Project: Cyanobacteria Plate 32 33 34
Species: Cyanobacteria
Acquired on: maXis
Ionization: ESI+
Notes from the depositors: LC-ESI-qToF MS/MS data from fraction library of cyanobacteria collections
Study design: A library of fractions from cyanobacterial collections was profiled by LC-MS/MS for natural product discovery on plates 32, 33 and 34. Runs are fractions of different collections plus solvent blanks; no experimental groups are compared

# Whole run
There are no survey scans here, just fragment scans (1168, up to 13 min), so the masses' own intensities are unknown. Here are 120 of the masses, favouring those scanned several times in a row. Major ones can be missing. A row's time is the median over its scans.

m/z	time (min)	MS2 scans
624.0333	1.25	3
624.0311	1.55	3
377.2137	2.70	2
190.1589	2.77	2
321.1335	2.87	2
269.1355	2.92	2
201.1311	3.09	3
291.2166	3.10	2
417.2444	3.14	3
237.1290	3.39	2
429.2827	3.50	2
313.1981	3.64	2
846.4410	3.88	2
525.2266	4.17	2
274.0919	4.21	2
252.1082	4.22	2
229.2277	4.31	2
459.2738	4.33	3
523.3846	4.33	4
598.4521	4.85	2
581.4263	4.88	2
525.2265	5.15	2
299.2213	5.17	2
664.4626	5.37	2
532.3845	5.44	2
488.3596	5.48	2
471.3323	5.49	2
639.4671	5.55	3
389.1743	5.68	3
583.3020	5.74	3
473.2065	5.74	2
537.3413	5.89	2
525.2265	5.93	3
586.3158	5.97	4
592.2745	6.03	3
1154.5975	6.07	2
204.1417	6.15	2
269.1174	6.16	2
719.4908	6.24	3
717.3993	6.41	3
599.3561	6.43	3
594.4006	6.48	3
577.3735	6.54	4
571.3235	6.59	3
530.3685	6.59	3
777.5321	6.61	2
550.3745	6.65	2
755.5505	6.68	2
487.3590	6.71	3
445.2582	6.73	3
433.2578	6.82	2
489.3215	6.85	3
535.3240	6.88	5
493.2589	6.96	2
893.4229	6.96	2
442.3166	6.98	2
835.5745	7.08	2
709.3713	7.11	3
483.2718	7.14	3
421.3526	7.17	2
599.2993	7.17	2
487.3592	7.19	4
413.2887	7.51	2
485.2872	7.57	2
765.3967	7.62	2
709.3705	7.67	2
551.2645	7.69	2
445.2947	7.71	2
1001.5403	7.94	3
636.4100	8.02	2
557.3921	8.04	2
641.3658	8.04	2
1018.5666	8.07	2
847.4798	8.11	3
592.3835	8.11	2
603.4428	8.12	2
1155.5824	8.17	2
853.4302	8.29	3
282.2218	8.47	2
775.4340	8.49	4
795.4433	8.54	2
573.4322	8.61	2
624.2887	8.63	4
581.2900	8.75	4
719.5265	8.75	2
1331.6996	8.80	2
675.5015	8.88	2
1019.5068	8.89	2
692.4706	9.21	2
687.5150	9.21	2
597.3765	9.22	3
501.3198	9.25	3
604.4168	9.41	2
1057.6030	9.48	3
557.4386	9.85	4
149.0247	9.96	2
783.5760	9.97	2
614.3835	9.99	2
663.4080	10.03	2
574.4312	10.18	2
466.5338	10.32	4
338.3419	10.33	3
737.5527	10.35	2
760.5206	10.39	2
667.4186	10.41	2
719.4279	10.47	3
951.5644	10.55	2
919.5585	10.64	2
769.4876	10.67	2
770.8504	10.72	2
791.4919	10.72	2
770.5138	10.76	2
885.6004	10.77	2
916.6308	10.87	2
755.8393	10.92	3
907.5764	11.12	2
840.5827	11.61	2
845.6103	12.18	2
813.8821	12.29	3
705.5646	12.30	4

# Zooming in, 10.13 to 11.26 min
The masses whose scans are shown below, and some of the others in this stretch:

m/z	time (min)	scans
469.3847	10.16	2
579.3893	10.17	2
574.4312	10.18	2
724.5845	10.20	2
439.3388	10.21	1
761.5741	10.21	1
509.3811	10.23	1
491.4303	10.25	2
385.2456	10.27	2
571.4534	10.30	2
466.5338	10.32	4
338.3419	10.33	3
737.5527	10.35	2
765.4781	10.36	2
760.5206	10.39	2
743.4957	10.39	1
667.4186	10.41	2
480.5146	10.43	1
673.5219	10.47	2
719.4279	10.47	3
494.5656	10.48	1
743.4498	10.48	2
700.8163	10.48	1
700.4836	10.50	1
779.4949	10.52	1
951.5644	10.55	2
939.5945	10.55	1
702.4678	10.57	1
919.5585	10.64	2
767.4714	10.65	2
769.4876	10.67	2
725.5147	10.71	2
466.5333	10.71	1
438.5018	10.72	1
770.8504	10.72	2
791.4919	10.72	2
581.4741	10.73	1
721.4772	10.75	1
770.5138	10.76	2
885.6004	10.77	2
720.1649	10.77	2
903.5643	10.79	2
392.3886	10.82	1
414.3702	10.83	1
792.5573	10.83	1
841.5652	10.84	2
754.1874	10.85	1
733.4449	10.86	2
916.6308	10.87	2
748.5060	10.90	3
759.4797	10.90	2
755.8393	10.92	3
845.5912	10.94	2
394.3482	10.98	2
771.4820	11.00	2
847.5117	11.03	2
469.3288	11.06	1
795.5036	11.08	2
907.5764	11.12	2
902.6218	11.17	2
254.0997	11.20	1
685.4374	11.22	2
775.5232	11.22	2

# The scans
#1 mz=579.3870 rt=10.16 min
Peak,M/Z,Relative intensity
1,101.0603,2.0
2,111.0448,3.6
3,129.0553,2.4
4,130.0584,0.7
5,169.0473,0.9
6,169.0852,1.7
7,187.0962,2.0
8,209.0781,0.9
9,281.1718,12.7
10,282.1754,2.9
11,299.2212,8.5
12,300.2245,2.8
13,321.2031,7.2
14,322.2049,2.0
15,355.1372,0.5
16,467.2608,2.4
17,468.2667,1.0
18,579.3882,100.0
Ion C31H56NaO8+, likely [M+Na]+ of C31H56O8; structure open.
Annotated peaks: 101.0603 C5H9O2+ | 111.0448 C6H7O2+ | 129.0553 C6H9O3+ | 169.0473 C6H10NaO4+ | 169.0852 C9H13O3+ | 187.0962 C9H15O4+ | 209.0781 C9H14NaO4+ | 281.1718 C14H26NaO4+ | 321.2031 C17H30NaO4+ | 355.1372 C15H24NaO8+ | 467.2608 C23H40NaO8+ | 579.3882 precursor

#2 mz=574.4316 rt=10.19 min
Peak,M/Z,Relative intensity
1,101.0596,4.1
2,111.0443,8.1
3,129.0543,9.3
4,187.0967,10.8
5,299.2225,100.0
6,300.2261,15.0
Appears at about the same time as scan 1, and the two masses fit one molecule, C31H56O8, as [M+Na]+ there and [M+NH4]+ here. That would make the ion C31H60NO8+.
Annotated peaks: 101.0596 C5H9O2+ | 111.0443 C6H7O2+ | 129.0543 C6H9O3+ | 187.0967 C9H15O4+ | 299.2225 C17H31O4+

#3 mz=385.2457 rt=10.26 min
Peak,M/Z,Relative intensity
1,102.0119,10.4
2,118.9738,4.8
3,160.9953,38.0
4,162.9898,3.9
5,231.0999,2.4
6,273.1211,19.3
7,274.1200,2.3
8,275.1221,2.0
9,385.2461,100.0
Ion C19H37N4S2+, likely [M+H]+ of C19H36N4S2; structure open.
Candidates for C19H36N4S2 [M+H]+, with the chance of each: 0.23 4,6-bis(octylsulfanyl)-1,3,5-triazin-2-amine, CCCCCCCCSc1nc(N)nc(SCCCCCCCC)n1 | 0.09 6-(dioctylamino)-1H-1,3,5-triazine-2,4-dithione, CCCCCCCCN(CCCCCCCC)c1nc(=S)[nH]c(=S)[nH]1 | 0.07 CCCCC(CC)CSc1nc(N)nc(SCC(CC)CCCC)n1 (in silico) | 0.03 6-[bis(2-ethylhexyl)amino]-1H-1,3,5-triazine-2,4-dithione, CCCCC(CC)CN(CC(CC)CCCC)c1nc(=S)[nH]c(=S)[nH]1 | 0.58 other
Annotated peaks: 118.9738 C2H3N2S2+ | 273.1211 C11H21N4S2+ | 385.2461 precursor

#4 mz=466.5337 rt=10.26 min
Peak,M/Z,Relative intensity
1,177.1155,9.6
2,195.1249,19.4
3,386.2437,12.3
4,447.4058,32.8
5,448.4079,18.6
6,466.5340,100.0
Best ion formula, uncertain: C32H68N+. This scan alone may not settle the call.

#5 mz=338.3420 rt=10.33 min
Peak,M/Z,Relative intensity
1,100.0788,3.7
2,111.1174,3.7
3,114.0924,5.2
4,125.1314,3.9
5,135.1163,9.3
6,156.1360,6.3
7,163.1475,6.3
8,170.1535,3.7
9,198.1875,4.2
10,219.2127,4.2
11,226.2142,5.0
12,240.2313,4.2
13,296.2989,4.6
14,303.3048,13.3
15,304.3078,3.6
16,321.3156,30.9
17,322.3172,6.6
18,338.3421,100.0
Tentatively the lipid FA 22:1 amide (C22H43NO, [M+H]+).
Annotated peaks: 111.1174 C8H15+ | 125.1314 C9H17+ | 135.1163 C10H15+ | 163.1475 C12H19+ | 170.1535 C10H20NO+ | 240.2313 C15H30NO+ | 303.3048 C22H39+ | 321.3156 C22H41O+ | 338.3421 precursor

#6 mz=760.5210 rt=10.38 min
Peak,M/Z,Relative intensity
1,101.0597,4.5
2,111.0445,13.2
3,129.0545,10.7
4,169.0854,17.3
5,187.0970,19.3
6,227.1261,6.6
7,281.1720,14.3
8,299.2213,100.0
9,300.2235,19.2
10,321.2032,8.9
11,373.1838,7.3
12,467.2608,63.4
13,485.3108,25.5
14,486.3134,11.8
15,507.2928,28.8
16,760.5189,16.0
Ion C40H74NO12+, likely [M+NH4]+ of C40H70O12; structure open. Another ion of the same compound would help confirm this.
Annotated peaks: 101.0597 C5H9O2+ | 111.0445 C6H7O2+ | 129.0545 C6H9O3+ | 169.0854 C9H13O3+ | 187.0970 C9H15O4+ | 299.2213 C17H31O4+ | 373.1838 C18H29O8+ | 485.3108 C26H45O8+ | 760.5189 precursor

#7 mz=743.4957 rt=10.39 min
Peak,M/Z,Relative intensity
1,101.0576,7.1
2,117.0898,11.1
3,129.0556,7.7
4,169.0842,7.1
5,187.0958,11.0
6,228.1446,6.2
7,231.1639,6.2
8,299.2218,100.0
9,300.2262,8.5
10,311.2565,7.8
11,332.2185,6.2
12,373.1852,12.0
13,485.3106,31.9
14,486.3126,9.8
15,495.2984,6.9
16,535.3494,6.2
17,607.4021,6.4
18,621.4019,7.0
Elutes with scan 6, and together they fit one molecule, C40H70O12, as [M+NH4]+ there and [M+H]+ here. The ion is then C40H71O12+.
Annotated peaks: 129.0556 C6H9O3+ | 187.0958 C9H15O4+ | 299.2218 C17H31O4+ | 311.2565 C19H35O3+ | 373.1852 C18H29O8+ | 485.3106 C26H45O8+ | 495.2984 C27H43O8+ | 535.3494 C27H51O10+ | 607.4021 C31H59O11+

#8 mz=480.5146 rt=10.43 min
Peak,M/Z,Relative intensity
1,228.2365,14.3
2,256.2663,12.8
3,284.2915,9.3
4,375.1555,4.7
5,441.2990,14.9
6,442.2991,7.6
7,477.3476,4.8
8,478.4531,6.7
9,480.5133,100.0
Best ion formula, uncertain: C32H66NO+.

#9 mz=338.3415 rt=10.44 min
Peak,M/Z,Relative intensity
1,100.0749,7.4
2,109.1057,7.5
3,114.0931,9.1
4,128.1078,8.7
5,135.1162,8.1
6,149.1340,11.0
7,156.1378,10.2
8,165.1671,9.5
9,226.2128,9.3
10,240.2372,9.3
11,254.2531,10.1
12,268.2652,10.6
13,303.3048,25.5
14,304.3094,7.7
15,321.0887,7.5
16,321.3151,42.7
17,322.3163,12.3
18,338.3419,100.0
Probably FA 22:1 amide, C22H43NO, as [M+H]+.
Annotated peaks: 100.0749 C5H10NO+ | 128.1078 C7H14NO+ | 135.1162 C10H15+ | 156.1378 C9H18NO+ | 268.2652 C17H34NO+ | 303.3048 C22H39+ | 321.3151 C22H41O+ | 338.3419 precursor

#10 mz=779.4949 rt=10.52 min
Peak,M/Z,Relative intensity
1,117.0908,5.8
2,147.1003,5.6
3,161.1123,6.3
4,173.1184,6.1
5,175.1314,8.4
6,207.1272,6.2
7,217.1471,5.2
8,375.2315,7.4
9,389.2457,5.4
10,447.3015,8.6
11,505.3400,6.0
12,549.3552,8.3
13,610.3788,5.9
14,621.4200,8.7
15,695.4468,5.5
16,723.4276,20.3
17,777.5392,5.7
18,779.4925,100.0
Neutral losses: C4H8 to 723.4276.

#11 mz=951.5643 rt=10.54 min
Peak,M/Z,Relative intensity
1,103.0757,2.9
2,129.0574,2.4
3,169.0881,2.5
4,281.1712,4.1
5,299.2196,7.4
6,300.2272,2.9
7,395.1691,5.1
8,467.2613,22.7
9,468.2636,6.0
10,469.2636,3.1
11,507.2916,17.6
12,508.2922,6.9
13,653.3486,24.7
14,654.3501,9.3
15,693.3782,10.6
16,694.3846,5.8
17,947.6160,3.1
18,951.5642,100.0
Best ion formula, uncertain: C49H84NaO16+.
Annotated peaks: 103.0757 C5H11O2+ | 281.1712 C14H26NaO4+ | 693.3782 C35H58NaO12+ | 694.3846 C35H59NaO12+• | 951.5642 precursor

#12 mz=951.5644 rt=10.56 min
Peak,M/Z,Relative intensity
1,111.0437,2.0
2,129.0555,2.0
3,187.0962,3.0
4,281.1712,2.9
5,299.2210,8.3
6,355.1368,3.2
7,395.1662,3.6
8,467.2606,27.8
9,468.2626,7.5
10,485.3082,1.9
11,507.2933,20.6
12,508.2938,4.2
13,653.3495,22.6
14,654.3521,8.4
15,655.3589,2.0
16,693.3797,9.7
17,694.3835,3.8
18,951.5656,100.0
Best ion formula, uncertain: C49H84NaO16+.
Annotated peaks: 111.0437 C6H7O2+ | 129.0555 C6H9O3+ | 187.0962 C9H15O4+ | 281.1712 C14H26NaO4+ | 951.5656 precursor

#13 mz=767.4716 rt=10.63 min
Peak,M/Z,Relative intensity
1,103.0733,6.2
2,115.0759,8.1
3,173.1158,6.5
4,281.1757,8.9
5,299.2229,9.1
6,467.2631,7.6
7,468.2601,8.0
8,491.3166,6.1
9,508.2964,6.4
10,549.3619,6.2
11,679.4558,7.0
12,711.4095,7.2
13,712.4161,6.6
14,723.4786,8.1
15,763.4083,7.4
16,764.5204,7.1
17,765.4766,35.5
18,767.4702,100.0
Neutral losses: CO2 to 723.4786, C4H8 to 711.4095. By mass alone: 115.0759 C6H11O2+.

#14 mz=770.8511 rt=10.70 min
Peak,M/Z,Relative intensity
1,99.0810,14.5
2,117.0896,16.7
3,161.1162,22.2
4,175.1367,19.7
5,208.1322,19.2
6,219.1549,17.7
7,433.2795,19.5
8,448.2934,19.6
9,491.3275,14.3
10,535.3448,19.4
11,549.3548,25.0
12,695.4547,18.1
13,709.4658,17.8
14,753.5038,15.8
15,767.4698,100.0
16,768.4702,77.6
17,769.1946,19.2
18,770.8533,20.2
By mass alone: 99.0810 C6H11O+.

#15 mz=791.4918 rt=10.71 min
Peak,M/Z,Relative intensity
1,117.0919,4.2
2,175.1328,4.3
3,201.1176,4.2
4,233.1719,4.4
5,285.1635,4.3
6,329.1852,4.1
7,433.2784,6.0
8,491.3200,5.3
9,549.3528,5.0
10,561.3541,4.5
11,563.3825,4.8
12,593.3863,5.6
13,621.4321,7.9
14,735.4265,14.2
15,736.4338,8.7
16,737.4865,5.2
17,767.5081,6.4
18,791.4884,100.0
Neutral losses: C4H8 to 735.4265. By mass alone: 117.0919 C6H13O2+.

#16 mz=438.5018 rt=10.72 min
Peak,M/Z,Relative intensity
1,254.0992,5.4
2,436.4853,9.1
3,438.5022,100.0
Best ion formula, uncertain: C30H64N+. This scan alone may not settle the call.

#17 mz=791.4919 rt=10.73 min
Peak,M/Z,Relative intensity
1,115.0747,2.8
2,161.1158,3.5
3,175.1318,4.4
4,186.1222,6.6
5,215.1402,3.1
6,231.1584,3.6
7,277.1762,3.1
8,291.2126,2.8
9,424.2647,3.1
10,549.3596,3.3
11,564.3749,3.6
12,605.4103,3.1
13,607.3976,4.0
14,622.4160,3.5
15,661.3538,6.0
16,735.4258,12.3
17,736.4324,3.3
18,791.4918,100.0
Neutral losses: C4H8 to 735.4258.

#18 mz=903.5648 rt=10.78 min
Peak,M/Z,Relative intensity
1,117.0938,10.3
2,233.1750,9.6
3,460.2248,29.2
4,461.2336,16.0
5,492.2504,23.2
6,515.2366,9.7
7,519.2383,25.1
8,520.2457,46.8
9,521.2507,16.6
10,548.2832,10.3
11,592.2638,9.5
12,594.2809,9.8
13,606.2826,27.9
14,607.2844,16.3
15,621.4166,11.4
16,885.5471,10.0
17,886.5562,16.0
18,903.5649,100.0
Best ion formula, uncertain: C55H75N4O7+. Likely class: Tetrapyrroles and derivatives. This scan alone may not settle the call.
Annotated peaks: 592.2638 C35H36N4O5+• | 594.2809 C37H40NO6+ | 606.2826 C38H40NO6+ | 885.5471 C55H73N4O6+ | 886.5562 C55H74N4O6+• | 903.5649 precursor

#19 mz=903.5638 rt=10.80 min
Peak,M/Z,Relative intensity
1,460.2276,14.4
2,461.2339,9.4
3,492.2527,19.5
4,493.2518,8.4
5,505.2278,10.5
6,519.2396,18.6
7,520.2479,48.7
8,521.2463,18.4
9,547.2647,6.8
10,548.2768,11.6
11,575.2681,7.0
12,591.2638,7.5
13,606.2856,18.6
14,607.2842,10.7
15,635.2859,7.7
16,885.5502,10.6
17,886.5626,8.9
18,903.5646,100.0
Best ion formula, uncertain: C55H75N4O7+. Likely class: Tetrapyrroles and derivatives. This scan alone may not settle the call.
Annotated peaks: 460.2276 C32H30NO2+ | 492.2527 C33H34NO3+ | 493.2518 C37H33O+ | 505.2278 C33H31NO4+• | 520.2479 C34H34NO4+ | 521.2463 C33H33N2O4+ | 547.2647 C31H37N3O6+• | 575.2681 C35H35N4O4+ | 591.2638 C35H35N4O5+ | 606.2856 C38H40NO6+ | 635.2859 C37H39N4O6+ | 885.5502 C55H73N4O6+ | 886.5626 C55H74N4O6+• | 903.5646 precursor

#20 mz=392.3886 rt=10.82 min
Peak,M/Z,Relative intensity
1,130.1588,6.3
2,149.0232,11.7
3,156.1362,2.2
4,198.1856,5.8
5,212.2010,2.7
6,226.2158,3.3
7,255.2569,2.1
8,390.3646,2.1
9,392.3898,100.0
Ion C26H50NO+, likely [M+H]+ of C26H49NO; structure open. Likely class: Fatty Acyls.
Annotated peaks: 130.1588 C8H20N+ | 198.1856 C12H24NO+ | 212.2010 C13H26NO+ | 226.2158 C14H28NO+ | 392.3898 precursor

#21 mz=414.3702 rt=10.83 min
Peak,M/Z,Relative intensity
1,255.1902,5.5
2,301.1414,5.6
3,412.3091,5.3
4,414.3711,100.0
Elutes with scan 20, and the two masses fit one molecule, C26H49NO, as [M+H]+ there and [M+Na]+ here. So this ion is probably C26H49NNaO+.

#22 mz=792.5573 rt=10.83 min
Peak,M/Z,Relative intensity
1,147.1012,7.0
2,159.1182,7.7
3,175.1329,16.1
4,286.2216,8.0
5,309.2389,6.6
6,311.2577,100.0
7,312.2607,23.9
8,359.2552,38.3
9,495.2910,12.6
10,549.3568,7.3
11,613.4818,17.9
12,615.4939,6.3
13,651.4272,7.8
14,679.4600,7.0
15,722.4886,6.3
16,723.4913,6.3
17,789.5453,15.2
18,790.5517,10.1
Probably PA 42:7, C45H75O8P, as [M+NH4]+.
Annotated peaks: 147.1012 C7H15O3+ | 175.1329 C9H19O3+ | 311.2577 C19H35O3+ | 549.3568 C28H54O8P+ | 722.4886 C44H69NO5P+ | 723.4913 C41H72O8P+

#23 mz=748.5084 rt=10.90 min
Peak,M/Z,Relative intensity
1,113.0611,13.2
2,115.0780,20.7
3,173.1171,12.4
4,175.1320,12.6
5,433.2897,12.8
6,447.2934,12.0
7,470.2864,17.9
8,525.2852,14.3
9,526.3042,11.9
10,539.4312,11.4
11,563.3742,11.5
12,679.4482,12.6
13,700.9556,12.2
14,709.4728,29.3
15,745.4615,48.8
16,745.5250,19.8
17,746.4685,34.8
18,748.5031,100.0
No annotation.

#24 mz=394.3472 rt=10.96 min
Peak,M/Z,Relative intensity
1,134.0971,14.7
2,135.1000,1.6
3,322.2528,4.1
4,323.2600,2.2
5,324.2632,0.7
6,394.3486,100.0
[M+H]+ of C28H43N, probably DODPA, CC(C)(C)CC(C)(C)c1ccc(Nc2ccc(C(C)(C)CC(C)(C)C)cc2)cc1. Likely class: Benzene and substituted derivatives.
Candidates for C28H43N [M+H]+, with the chance of each: 0.71 DODPA, CC(C)(C)CC(C)(C)c1ccc(Nc2ccc(C(C)(C)CC(C)(C)C)cc2)cc1 | 0.12 CCCCCC(C)(C)c1ccc(Nc2ccc(C(C)(C)CCCCC)cc2)cc1 | 0.04 CCC(C)(C)C(C)(C)c1ccc(Nc2ccc(C(C)(C)C(C)(C)CC)cc2)cc1 | 0.13 other
Annotated peaks: 134.0971 C9H12N+ | 322.2528 C23H32N+ (*C(C)(C)c1ccc(Nc2ccc(C(C)(C)CC(C)(C)C)cc2)cc1) | 323.2600 C23H33N+• | 394.3486 precursor

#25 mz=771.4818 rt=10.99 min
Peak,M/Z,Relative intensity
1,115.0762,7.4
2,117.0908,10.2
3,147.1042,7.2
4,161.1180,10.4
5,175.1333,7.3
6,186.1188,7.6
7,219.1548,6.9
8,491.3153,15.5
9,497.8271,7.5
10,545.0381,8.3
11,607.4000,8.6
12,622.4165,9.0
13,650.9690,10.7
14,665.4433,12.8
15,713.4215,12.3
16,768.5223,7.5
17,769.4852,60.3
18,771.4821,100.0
By mass alone: 161.1180 C8H17O3+, 115.0762 C6H11O2+.

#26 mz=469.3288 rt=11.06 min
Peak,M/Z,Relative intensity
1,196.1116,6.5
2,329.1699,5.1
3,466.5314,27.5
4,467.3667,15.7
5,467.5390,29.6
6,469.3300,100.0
The ion is C28H46NaO4+. Another ion of the same compound would help confirm this.

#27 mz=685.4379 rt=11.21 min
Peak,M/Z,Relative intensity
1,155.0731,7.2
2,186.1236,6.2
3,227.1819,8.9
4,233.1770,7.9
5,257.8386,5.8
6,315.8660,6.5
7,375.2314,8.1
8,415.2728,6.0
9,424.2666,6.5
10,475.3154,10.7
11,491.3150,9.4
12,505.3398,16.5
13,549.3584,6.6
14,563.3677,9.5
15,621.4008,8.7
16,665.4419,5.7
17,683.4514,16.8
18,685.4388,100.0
The ion is C42H63NaO4P+. Another ion of the same compound would help confirm this.

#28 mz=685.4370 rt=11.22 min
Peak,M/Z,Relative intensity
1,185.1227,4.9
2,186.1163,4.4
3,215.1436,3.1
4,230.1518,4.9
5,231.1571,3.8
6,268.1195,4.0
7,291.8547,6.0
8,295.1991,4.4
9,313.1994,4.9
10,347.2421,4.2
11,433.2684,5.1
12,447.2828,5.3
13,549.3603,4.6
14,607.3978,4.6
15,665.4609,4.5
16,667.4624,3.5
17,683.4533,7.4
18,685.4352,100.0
Best ion formula, uncertain: C42H63NaO4P+. Another ion of the same compound would help confirm this.

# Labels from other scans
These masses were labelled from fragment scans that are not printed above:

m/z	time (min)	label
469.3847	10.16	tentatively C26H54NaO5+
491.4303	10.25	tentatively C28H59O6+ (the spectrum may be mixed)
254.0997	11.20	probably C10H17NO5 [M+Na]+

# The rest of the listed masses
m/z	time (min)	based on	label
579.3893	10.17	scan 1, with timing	probably [M+Na]+ of the molecule that gives 574.4312 (C31H56O8)
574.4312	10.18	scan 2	probably C31H56O8 [M+NH4]+
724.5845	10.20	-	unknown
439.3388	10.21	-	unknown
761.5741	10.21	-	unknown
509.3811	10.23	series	probably an ethoxylated polymer, in a series 44.026 Da apart in neutral mass
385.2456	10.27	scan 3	probably C19H36N4S2 [M+H]+
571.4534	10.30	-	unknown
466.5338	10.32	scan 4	tentatively C32H68N+
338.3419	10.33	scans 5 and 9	likely FA 22:1 amide, C22H43NO [M+H]+, usually a lab contaminant
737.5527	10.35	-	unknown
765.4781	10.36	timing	probably [M+Na]+ of the molecule that gives 743.4957 (C40H70O12)
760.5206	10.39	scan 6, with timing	probably [M+NH4]+ of the molecule that gives 743.4957 (C40H70O12)
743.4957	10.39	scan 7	probably C40H70O12 [M+H]+
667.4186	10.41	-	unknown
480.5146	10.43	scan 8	tentatively C32H66NO+
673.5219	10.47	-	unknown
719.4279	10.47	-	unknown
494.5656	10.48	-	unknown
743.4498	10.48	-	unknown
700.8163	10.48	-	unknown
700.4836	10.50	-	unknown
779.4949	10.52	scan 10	unknown
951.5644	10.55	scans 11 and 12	tentatively C49H84NaO16+
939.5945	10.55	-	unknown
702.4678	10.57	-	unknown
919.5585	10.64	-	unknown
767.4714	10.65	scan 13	unknown
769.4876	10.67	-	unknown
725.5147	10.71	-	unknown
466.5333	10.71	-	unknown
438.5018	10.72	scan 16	tentatively C30H64N+
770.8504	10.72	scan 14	unknown
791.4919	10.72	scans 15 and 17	unknown
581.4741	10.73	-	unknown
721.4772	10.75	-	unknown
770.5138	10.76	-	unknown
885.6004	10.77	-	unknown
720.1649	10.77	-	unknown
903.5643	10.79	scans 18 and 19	tentatively C55H75N4O7+
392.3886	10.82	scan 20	probably C26H49NO [M+H]+
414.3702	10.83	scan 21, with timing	probably [M+Na]+ of the molecule that gives 392.3886 (C26H49NO)
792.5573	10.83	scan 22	likely PA 42:7, C45H75O8P [M+NH4]+
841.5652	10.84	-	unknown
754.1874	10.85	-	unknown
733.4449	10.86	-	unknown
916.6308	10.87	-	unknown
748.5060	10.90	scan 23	unknown
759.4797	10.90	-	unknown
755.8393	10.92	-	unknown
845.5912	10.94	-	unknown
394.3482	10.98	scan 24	likely DODPA, C28H43N [M+H]+, usually a lab contaminant
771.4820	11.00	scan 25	unknown
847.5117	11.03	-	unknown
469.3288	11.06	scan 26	probably C28H46NaO4+
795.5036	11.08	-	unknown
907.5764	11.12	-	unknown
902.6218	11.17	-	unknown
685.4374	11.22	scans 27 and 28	probably C42H63NaO4P+
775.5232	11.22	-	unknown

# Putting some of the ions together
- At 10.18 min, 2 masses probably come from one molecule, C31H56O8: 574.4312 [M+NH4]+ and 579.3893 [M+Na]+.
- At 10.39 min, 3 masses probably come from one molecule, C40H70O12: 743.4957 [M+H]+, 765.4781 [M+Na]+ and 760.5206 [M+NH4]+.
- At 10.82 min, 2 masses probably come from one molecule, C26H49NO: 392.3886 [M+H]+ and 414.3702 [M+Na]+.